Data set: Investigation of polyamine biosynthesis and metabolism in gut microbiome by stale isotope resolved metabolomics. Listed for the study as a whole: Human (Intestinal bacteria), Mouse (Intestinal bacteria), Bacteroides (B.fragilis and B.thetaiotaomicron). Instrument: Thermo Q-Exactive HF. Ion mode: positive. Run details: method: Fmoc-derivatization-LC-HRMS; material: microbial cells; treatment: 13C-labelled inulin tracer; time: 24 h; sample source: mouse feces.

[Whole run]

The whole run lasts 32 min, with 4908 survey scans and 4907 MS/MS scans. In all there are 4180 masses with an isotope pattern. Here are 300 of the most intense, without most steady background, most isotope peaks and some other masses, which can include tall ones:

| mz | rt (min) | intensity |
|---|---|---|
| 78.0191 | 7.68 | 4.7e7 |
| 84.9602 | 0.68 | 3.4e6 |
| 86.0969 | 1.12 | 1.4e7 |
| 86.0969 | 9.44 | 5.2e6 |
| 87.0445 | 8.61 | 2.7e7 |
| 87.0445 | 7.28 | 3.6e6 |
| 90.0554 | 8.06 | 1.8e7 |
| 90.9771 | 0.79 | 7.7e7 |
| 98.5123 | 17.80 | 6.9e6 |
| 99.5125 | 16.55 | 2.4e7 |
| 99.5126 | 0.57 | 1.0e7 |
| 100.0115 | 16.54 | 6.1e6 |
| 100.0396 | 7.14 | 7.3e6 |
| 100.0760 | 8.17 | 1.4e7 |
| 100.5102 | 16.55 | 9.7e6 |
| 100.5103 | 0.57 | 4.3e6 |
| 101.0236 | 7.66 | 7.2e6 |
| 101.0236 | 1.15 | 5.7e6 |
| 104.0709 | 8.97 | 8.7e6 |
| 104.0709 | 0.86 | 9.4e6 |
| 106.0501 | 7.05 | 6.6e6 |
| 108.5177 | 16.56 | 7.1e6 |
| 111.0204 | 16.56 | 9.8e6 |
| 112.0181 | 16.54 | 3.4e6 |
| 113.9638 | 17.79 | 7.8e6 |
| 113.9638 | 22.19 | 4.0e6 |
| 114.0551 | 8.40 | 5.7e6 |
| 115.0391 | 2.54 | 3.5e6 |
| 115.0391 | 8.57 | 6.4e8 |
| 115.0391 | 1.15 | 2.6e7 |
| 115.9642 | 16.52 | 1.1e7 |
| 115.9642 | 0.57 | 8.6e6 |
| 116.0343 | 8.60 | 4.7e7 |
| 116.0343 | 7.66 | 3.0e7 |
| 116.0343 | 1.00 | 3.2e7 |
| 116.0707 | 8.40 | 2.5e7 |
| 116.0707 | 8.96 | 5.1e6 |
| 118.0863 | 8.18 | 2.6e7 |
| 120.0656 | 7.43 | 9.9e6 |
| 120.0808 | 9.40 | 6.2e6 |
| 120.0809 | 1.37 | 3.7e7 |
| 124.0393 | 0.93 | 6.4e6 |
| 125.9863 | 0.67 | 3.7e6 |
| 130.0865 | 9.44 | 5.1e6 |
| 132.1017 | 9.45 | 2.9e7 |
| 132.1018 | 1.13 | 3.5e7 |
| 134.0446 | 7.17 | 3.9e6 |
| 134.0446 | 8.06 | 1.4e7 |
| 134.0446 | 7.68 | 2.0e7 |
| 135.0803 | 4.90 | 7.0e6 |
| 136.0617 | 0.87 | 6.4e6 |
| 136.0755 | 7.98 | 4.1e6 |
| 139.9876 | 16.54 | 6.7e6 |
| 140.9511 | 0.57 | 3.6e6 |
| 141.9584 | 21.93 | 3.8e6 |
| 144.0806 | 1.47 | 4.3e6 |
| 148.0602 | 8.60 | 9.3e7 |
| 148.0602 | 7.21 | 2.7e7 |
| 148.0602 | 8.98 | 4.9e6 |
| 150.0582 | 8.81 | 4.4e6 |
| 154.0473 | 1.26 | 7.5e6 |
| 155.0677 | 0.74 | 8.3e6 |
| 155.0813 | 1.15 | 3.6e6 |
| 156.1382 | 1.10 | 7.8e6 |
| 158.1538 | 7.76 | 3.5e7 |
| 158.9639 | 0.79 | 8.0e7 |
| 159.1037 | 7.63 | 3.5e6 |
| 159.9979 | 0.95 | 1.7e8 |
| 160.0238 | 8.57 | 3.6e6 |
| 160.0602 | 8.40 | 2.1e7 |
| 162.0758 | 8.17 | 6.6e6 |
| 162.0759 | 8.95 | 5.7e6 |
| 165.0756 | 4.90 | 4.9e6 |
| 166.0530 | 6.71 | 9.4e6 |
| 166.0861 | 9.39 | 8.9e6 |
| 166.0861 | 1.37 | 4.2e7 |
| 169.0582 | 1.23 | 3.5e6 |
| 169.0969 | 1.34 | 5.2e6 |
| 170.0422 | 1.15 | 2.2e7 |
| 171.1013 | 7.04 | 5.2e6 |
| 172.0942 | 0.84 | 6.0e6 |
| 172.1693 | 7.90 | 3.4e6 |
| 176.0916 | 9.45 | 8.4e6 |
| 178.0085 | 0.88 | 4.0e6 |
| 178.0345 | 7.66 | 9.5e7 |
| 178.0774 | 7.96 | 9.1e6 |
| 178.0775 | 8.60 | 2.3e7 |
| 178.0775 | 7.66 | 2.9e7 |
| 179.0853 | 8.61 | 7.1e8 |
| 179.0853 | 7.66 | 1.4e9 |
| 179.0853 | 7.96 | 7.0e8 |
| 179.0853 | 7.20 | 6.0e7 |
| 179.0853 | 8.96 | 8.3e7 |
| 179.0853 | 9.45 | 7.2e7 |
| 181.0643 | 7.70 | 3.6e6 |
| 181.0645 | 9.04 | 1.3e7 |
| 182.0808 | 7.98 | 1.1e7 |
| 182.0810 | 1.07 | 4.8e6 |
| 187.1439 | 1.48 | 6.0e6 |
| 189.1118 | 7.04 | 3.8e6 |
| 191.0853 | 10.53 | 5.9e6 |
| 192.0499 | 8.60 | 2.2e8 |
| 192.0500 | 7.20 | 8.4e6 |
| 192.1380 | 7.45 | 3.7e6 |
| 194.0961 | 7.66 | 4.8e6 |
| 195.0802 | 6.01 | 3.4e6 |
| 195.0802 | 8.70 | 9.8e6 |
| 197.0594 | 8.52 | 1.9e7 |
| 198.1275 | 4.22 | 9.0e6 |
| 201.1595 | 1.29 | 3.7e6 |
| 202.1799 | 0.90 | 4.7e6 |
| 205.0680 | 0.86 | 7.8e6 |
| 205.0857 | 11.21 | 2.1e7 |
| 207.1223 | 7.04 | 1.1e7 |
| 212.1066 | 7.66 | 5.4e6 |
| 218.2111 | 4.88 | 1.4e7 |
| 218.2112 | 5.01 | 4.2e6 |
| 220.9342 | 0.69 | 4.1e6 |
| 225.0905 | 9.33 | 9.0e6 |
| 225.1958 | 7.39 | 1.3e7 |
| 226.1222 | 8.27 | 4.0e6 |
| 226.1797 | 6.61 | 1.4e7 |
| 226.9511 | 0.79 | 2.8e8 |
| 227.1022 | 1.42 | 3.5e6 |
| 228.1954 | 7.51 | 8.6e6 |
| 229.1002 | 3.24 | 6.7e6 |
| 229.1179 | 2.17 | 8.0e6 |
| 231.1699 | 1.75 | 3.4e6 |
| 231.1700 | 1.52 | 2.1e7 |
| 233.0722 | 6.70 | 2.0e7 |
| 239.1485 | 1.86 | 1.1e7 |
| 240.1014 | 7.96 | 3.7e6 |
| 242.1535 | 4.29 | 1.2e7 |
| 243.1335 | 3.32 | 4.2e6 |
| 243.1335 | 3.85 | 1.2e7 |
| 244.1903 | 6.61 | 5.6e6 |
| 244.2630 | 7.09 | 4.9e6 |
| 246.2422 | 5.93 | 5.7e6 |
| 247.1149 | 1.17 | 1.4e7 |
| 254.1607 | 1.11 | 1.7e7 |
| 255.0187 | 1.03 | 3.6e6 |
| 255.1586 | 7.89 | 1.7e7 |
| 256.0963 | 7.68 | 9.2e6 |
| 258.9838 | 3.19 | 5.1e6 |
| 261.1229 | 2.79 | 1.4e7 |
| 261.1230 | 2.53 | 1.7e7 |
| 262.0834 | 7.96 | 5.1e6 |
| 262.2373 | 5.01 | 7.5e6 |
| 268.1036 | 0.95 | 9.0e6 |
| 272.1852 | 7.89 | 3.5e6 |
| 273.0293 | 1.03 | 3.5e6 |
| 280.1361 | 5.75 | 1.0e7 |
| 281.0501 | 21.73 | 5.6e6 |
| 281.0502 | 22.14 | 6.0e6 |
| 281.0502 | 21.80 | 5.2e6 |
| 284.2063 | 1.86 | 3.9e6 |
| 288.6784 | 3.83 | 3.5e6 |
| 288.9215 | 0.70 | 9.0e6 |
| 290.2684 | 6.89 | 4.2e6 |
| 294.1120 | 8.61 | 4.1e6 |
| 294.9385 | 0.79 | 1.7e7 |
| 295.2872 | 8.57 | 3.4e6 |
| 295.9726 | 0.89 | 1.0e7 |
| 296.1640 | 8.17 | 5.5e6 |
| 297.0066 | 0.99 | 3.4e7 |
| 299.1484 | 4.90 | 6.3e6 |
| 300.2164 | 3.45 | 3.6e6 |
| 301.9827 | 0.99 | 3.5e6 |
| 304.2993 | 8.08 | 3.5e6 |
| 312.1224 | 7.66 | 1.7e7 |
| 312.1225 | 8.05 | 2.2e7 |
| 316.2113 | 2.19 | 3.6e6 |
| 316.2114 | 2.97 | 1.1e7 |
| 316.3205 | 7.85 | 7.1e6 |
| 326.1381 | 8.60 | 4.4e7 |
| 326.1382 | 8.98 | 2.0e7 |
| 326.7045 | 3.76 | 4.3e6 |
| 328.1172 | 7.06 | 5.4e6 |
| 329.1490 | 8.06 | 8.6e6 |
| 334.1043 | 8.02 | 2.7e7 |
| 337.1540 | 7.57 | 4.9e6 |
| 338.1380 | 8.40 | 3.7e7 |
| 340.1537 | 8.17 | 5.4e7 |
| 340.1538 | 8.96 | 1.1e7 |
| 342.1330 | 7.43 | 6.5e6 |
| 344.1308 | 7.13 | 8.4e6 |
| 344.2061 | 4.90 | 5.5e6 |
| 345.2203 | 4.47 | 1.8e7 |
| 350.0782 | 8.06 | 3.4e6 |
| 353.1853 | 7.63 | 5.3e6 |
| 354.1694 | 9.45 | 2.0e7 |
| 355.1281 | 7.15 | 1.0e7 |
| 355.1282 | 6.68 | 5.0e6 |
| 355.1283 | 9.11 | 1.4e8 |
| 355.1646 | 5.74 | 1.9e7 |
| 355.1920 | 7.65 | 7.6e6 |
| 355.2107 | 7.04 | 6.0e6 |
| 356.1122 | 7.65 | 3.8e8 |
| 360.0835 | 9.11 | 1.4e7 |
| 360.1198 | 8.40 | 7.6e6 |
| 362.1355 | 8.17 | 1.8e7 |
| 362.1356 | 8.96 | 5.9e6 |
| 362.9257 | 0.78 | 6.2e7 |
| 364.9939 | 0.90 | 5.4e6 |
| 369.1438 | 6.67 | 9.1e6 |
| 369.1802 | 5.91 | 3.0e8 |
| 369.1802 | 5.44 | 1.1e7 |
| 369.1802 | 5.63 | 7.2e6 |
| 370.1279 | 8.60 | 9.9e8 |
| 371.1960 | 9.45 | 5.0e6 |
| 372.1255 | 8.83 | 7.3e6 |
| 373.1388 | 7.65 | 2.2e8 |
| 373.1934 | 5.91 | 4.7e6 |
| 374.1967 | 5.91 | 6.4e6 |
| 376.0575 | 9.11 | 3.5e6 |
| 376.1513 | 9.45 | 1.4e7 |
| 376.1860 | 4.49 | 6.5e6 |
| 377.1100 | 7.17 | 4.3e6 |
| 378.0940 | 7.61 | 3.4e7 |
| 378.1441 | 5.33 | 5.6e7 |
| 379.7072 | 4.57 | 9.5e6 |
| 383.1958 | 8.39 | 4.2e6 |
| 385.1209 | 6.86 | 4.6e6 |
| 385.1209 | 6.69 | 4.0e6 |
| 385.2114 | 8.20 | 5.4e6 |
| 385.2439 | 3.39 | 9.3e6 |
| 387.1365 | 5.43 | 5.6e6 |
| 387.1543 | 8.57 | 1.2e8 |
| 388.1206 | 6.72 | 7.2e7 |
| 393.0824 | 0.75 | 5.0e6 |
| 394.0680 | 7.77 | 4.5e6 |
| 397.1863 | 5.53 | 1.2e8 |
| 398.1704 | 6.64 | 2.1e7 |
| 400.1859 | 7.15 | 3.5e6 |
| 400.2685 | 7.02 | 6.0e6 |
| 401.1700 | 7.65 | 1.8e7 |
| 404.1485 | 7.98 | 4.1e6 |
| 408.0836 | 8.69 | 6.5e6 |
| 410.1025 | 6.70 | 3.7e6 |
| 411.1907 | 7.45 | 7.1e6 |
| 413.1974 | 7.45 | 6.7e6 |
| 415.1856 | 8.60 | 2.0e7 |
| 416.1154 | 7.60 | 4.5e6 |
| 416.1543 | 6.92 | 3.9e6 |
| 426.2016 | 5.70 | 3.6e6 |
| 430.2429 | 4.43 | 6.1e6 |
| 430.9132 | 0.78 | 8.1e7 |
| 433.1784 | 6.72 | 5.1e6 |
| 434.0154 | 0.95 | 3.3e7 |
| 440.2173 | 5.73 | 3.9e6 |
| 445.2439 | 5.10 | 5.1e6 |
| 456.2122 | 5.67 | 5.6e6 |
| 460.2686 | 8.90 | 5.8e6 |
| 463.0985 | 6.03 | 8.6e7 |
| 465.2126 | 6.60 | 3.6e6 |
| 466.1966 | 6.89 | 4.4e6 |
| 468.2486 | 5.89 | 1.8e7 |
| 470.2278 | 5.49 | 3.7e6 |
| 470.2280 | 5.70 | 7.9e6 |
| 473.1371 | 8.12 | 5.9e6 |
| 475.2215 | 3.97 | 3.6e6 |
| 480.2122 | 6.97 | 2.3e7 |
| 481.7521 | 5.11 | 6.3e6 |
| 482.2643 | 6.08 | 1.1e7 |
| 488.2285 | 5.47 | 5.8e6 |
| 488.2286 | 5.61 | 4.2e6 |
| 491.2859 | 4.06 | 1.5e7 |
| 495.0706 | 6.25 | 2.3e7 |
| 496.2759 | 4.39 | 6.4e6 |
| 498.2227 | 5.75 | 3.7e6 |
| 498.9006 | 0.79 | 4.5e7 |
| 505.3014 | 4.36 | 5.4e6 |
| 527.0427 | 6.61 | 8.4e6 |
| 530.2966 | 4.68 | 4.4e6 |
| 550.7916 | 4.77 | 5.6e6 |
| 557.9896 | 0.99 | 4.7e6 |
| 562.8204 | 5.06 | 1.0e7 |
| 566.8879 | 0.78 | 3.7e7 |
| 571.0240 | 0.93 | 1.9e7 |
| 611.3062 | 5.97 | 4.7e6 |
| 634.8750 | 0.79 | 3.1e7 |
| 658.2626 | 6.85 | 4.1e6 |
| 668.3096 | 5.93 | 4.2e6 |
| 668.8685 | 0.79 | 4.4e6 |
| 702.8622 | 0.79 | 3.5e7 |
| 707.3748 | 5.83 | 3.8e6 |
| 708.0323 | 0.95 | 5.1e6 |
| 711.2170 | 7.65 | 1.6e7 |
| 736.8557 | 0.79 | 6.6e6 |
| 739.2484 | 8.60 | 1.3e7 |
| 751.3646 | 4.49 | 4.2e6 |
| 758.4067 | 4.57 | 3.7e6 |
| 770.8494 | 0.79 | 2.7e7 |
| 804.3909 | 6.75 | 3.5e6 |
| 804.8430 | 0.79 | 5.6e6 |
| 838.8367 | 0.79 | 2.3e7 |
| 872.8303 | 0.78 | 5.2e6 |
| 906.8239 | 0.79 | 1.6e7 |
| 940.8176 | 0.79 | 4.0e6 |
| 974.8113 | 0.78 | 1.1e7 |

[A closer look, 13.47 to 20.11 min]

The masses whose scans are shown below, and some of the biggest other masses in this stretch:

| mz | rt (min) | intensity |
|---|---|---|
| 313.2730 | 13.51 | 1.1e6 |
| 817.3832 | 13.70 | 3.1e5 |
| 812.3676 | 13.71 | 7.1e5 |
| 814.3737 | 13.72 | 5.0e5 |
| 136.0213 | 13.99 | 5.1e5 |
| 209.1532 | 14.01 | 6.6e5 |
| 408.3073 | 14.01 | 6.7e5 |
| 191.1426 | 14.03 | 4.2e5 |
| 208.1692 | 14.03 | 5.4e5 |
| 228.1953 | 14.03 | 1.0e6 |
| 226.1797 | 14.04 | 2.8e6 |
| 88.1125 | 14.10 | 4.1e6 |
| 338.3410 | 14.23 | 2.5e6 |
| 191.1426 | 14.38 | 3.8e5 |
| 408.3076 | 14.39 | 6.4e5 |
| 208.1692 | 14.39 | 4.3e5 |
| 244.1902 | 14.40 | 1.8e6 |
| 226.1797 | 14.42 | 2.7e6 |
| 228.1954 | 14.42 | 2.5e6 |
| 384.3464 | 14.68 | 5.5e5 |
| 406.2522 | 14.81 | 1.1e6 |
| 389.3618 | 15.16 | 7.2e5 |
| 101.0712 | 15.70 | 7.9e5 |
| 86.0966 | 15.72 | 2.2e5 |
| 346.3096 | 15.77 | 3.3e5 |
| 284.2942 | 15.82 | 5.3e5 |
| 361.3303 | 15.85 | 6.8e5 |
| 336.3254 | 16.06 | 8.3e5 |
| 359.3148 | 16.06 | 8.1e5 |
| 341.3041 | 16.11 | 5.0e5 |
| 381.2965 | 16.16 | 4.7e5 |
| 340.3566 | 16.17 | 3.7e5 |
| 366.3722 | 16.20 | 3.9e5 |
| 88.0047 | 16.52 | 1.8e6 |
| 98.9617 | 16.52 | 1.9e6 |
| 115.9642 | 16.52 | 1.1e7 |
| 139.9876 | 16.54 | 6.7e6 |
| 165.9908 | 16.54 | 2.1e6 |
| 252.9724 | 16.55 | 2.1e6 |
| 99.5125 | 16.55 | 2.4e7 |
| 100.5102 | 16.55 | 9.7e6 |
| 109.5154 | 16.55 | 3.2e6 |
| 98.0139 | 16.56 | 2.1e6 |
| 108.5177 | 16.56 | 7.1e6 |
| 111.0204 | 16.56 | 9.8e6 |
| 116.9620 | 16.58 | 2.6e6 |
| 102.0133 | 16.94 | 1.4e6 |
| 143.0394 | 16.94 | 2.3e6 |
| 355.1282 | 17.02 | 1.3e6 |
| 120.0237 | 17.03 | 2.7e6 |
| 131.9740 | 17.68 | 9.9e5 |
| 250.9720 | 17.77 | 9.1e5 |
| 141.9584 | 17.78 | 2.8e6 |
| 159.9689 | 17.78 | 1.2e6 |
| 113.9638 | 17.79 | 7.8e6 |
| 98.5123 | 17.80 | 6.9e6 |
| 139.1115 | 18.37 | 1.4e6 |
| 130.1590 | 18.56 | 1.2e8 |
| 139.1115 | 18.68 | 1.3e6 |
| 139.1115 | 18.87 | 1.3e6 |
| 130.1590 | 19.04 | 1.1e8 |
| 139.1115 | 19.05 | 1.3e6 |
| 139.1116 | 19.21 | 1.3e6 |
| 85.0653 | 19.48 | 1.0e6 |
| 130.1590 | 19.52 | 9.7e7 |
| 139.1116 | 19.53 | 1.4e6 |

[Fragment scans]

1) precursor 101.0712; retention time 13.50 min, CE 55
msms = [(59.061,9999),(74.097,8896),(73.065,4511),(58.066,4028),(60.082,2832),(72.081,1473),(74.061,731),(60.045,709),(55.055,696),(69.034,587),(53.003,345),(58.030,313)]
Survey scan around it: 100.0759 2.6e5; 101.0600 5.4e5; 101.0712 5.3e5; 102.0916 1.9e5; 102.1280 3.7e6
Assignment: Mass differences fit C2H2O to 59.061, HNCO to 58.066. No formula scored well. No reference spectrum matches. The spectrum may be mixed.

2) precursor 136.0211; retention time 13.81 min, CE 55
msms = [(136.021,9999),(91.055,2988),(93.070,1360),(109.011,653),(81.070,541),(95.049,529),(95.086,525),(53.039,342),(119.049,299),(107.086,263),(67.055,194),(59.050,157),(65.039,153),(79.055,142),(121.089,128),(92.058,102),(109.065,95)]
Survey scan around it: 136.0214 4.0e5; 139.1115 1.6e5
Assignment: Mass differences fit HCN to 109.011. Ion formula probably C7H6NS+.

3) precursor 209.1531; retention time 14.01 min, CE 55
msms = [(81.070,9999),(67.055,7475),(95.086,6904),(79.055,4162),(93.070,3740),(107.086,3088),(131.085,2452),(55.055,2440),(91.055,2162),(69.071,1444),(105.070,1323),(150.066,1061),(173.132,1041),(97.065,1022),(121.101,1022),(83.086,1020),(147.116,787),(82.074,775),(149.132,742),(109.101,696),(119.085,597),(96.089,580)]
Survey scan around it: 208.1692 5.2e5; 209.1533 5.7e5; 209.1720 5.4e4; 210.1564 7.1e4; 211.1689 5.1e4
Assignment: The ion is C13H21O2+. Confidence 1.00.

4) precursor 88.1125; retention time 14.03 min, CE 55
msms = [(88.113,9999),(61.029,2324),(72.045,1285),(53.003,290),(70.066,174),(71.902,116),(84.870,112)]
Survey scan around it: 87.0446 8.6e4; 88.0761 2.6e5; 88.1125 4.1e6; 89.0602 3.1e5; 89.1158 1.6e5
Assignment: No formula scored well. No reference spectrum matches.

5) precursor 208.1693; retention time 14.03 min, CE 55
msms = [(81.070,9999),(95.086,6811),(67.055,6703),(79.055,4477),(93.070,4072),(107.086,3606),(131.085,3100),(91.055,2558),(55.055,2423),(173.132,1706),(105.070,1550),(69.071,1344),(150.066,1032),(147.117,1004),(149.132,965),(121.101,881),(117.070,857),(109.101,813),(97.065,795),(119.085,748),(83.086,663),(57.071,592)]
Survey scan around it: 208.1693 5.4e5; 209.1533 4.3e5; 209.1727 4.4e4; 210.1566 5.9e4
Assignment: The ion is C13H22NO+. Confidence 0.97.

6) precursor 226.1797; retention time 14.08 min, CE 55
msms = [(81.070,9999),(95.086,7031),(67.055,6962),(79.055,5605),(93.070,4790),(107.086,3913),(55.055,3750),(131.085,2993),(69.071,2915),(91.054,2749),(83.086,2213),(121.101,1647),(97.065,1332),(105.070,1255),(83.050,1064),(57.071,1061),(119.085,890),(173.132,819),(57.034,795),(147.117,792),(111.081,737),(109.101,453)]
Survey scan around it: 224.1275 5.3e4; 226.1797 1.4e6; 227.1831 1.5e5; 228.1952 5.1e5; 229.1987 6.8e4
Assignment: The ion is C13H24NO2+. Confidence 1.00.

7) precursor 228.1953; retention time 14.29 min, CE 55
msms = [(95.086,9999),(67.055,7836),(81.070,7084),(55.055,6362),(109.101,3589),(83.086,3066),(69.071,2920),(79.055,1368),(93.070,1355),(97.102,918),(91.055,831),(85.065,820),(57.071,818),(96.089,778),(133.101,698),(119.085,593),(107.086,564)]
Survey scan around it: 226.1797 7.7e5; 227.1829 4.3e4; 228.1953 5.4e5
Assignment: The ion is C13H26NO2+. Confidence 1.00.

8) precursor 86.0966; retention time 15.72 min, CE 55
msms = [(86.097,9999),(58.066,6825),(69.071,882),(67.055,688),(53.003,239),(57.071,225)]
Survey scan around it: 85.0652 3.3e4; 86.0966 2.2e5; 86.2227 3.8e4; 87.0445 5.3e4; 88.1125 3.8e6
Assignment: Mass differences fit NH3 to 69.071, C2H4 to 58.066. Likely formula C5H11N ([M+H]+, ion C5H12N+). Confidence 0.79.

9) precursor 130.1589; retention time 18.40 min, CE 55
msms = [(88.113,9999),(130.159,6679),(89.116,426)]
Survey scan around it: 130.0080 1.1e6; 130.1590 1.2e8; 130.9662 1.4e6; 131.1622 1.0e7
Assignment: The ion is C8H20N+. Confidence 1.00.

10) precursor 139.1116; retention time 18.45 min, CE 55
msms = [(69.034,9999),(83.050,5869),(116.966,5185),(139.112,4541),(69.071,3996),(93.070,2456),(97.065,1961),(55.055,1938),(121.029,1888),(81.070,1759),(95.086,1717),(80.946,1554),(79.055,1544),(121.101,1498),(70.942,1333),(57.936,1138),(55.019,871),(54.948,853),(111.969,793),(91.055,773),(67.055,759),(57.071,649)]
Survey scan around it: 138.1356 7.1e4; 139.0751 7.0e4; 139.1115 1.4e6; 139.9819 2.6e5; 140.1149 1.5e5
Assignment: Likely formula C9H14O ([M+H]+, ion C9H15O+). Confidence 0.95.

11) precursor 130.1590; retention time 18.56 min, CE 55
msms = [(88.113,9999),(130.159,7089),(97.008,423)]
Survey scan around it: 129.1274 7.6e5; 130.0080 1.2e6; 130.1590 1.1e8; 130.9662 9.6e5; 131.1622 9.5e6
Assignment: The ion is C8H20N+. Confidence 1.00. Class: Organonitrogen compounds.

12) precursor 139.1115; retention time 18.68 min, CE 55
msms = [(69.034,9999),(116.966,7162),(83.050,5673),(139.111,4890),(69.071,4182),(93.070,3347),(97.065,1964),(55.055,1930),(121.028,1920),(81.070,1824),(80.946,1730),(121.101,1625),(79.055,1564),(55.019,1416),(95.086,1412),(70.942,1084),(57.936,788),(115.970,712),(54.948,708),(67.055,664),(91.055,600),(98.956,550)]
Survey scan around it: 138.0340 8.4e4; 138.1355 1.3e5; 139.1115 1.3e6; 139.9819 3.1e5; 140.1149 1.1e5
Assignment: Likely formula C9H14O ([M+H]+, ion C9H15O+). Confidence 0.95.

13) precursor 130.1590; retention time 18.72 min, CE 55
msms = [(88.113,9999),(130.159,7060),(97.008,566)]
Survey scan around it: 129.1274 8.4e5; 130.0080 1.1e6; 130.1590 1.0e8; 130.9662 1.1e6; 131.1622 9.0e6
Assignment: The ion is C8H20N+. Confidence 1.00. Class: Organonitrogen compounds.

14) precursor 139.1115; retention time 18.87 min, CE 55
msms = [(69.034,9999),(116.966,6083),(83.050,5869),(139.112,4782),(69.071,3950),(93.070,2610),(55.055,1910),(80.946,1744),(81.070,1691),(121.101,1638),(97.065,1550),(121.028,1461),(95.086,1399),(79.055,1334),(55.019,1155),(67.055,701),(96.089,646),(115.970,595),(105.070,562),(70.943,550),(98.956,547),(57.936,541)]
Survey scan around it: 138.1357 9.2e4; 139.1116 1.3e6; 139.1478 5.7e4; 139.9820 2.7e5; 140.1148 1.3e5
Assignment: Likely formula C9H14O ([M+H]+, ion C9H15O+). Confidence 0.95.

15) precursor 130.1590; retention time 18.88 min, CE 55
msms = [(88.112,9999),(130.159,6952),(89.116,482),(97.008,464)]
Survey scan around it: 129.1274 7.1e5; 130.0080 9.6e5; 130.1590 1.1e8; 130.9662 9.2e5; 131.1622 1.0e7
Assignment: The ion is C8H20N+. Confidence 1.00. Class: Organonitrogen compounds.

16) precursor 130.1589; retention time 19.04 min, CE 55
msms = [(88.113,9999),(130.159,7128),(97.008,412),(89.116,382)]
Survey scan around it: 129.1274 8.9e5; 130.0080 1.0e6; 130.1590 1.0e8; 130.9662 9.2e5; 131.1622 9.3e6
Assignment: The ion is C8H20N+. Confidence 1.00. Class: Organonitrogen compounds.

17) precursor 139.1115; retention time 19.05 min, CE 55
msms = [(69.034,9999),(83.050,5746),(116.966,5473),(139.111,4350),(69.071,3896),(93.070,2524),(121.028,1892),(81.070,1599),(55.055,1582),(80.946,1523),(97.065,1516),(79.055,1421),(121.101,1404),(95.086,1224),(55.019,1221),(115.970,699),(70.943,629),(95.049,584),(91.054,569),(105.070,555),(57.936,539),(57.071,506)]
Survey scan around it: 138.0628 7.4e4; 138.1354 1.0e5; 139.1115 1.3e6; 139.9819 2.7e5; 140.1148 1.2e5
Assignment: Likely formula C9H14O ([M+H]+, ion C9H15O+). Confidence 0.95.

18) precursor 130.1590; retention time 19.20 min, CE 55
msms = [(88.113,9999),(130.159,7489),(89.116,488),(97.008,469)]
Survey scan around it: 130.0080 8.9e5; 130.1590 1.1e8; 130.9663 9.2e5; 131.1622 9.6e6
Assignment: The ion is C8H20N+. Confidence 1.00. Class: Organonitrogen compounds.

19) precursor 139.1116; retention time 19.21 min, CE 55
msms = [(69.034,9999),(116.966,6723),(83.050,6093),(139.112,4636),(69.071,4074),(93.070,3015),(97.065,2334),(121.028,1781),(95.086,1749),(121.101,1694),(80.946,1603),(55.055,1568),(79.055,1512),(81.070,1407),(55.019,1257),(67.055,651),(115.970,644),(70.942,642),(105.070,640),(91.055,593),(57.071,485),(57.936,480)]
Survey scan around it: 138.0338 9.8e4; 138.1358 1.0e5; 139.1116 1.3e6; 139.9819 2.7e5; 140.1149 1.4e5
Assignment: Likely formula C9H14O ([M+H]+, ion C9H15O+). Confidence 0.95.

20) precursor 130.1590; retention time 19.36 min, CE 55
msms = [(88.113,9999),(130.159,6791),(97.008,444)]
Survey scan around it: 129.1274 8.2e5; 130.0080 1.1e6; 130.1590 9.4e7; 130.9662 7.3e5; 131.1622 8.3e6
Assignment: The ion is C8H20N+. Confidence 1.00.

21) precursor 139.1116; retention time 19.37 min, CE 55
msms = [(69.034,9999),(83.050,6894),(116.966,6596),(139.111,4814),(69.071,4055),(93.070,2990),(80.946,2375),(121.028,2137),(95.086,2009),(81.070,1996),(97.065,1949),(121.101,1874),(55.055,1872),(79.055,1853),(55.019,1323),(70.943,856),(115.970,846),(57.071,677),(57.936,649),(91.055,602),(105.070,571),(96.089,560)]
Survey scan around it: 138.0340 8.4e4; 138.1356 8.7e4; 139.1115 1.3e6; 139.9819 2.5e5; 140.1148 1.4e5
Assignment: Likely formula C9H14O ([M+H]+, ion C9H15O+). Confidence 0.95.

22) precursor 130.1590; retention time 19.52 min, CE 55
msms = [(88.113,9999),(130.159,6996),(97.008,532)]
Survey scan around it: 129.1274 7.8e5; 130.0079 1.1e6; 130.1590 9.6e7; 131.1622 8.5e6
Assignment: The ion is C8H20N+. Confidence 1.00. Class: Organonitrogen compounds.

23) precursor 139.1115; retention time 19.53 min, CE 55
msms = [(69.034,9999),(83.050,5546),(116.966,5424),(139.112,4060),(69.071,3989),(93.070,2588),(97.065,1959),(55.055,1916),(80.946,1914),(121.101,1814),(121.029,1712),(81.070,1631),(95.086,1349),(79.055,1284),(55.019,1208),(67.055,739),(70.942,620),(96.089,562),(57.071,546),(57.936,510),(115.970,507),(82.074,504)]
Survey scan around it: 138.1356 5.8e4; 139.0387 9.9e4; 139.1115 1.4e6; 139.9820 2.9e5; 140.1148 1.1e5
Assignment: Likely formula C9H14O ([M+H]+, ion C9H15O+). Confidence 0.95.

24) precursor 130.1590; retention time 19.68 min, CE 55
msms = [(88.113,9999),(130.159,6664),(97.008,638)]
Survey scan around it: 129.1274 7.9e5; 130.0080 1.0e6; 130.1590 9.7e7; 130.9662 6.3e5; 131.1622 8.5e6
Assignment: The ion is C8H20N+. Confidence 1.00. Class: Organonitrogen compounds.

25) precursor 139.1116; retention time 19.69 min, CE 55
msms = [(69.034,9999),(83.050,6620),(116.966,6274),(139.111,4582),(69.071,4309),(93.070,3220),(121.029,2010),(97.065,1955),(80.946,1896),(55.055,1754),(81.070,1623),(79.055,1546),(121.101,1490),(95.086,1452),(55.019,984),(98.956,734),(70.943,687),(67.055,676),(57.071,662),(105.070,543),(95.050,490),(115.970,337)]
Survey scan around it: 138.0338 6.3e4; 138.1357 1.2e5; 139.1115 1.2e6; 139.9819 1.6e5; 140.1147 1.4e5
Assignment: Likely formula C9H14O ([M+H]+, ion C9H15O+). Confidence 0.95.

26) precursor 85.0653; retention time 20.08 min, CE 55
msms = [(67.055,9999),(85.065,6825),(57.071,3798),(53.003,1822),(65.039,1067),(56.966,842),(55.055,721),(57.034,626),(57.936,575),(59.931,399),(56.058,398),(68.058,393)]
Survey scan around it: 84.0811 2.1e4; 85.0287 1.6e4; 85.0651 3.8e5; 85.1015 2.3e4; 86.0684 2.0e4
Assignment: Mass differences fit H2O to 67.055, CO to 57.071. No formula scored well. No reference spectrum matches.

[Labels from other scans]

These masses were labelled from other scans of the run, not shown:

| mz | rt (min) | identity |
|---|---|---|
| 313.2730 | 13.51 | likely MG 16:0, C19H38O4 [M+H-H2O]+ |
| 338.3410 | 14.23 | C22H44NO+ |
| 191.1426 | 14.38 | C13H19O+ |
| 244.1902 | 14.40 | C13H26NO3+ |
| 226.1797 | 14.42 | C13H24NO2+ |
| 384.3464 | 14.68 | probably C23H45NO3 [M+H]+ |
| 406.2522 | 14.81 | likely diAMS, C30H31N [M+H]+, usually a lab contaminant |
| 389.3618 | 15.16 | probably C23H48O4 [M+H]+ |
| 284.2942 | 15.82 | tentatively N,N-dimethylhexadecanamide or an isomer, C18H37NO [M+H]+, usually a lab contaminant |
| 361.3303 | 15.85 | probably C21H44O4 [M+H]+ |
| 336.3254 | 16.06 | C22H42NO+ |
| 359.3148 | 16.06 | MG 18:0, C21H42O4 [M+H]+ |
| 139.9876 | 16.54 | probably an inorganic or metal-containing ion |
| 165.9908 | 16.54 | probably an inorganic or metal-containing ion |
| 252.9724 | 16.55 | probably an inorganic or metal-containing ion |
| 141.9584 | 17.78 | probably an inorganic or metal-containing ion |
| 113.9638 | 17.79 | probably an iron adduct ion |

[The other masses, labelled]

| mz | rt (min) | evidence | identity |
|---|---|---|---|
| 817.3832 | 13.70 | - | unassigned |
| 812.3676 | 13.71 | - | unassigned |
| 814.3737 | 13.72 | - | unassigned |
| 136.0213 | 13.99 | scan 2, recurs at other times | tentatively C7H6NS+ (perhaps background, or a peak's tail) |
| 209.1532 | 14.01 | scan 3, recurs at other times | C13H21O2+ (perhaps background, or a peak's tail) |
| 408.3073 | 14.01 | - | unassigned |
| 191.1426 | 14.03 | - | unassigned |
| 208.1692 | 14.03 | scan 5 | C13H22NO+ |
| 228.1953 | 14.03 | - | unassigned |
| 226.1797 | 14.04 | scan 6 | C13H24NO2+ |
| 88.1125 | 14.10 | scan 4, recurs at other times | unassigned (perhaps background, or a peak's tail) |
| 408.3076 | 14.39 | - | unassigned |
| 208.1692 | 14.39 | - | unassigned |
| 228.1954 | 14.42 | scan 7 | C13H26NO2+ |
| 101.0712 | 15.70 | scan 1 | unassigned |
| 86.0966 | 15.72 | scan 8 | probably C5H11N [M+H]+ |
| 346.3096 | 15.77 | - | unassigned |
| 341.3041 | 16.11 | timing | probably [M+H-H2O]+ of the molecule that gives 359.3148 (MG 18:0) |
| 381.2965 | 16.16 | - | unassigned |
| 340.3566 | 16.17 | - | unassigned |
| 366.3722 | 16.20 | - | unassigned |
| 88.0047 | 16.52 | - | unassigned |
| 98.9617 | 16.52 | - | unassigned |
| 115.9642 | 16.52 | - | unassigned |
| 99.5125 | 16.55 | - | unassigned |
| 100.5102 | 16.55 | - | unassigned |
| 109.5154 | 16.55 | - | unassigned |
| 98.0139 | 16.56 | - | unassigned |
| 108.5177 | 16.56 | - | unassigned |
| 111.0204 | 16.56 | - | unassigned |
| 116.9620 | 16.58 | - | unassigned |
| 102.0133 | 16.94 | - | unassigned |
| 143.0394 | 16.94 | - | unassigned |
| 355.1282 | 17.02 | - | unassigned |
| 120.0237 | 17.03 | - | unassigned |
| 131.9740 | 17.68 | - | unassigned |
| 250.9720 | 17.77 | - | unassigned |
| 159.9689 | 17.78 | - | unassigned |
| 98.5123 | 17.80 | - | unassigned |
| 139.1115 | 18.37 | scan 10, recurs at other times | probably C9H14O [M+H]+ (perhaps background, or a peak's tail) |
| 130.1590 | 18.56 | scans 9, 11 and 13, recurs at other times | C8H20N+ (perhaps background, or a peak's tail) |
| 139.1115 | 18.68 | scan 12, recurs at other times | probably C9H14O [M+H]+ (perhaps background, or a peak's tail) |
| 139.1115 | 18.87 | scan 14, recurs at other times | probably C9H14O [M+H]+ (perhaps background, or a peak's tail) |
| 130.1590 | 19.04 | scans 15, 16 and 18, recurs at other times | C8H20N+ (perhaps background, or a peak's tail) |
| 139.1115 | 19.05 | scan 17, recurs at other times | probably C9H14O [M+H]+ (perhaps background, or a peak's tail) |
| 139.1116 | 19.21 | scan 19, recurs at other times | probably C9H14O [M+H]+ (perhaps background, or a peak's tail) |
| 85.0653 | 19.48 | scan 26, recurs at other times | unassigned (perhaps background, or a peak's tail) |
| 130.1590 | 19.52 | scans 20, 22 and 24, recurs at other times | C8H20N+ (perhaps background, or a peak's tail) |
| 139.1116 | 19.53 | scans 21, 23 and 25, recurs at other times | probably C9H14O [M+H]+ (perhaps background, or a peak's tail) |

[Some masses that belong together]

- At 16.06 min, 2 masses probably come from one molecule, MG 18:0 (C21H42O4): 359.3148 [M+H]+ and 341.3041 [M+H-H2O]+.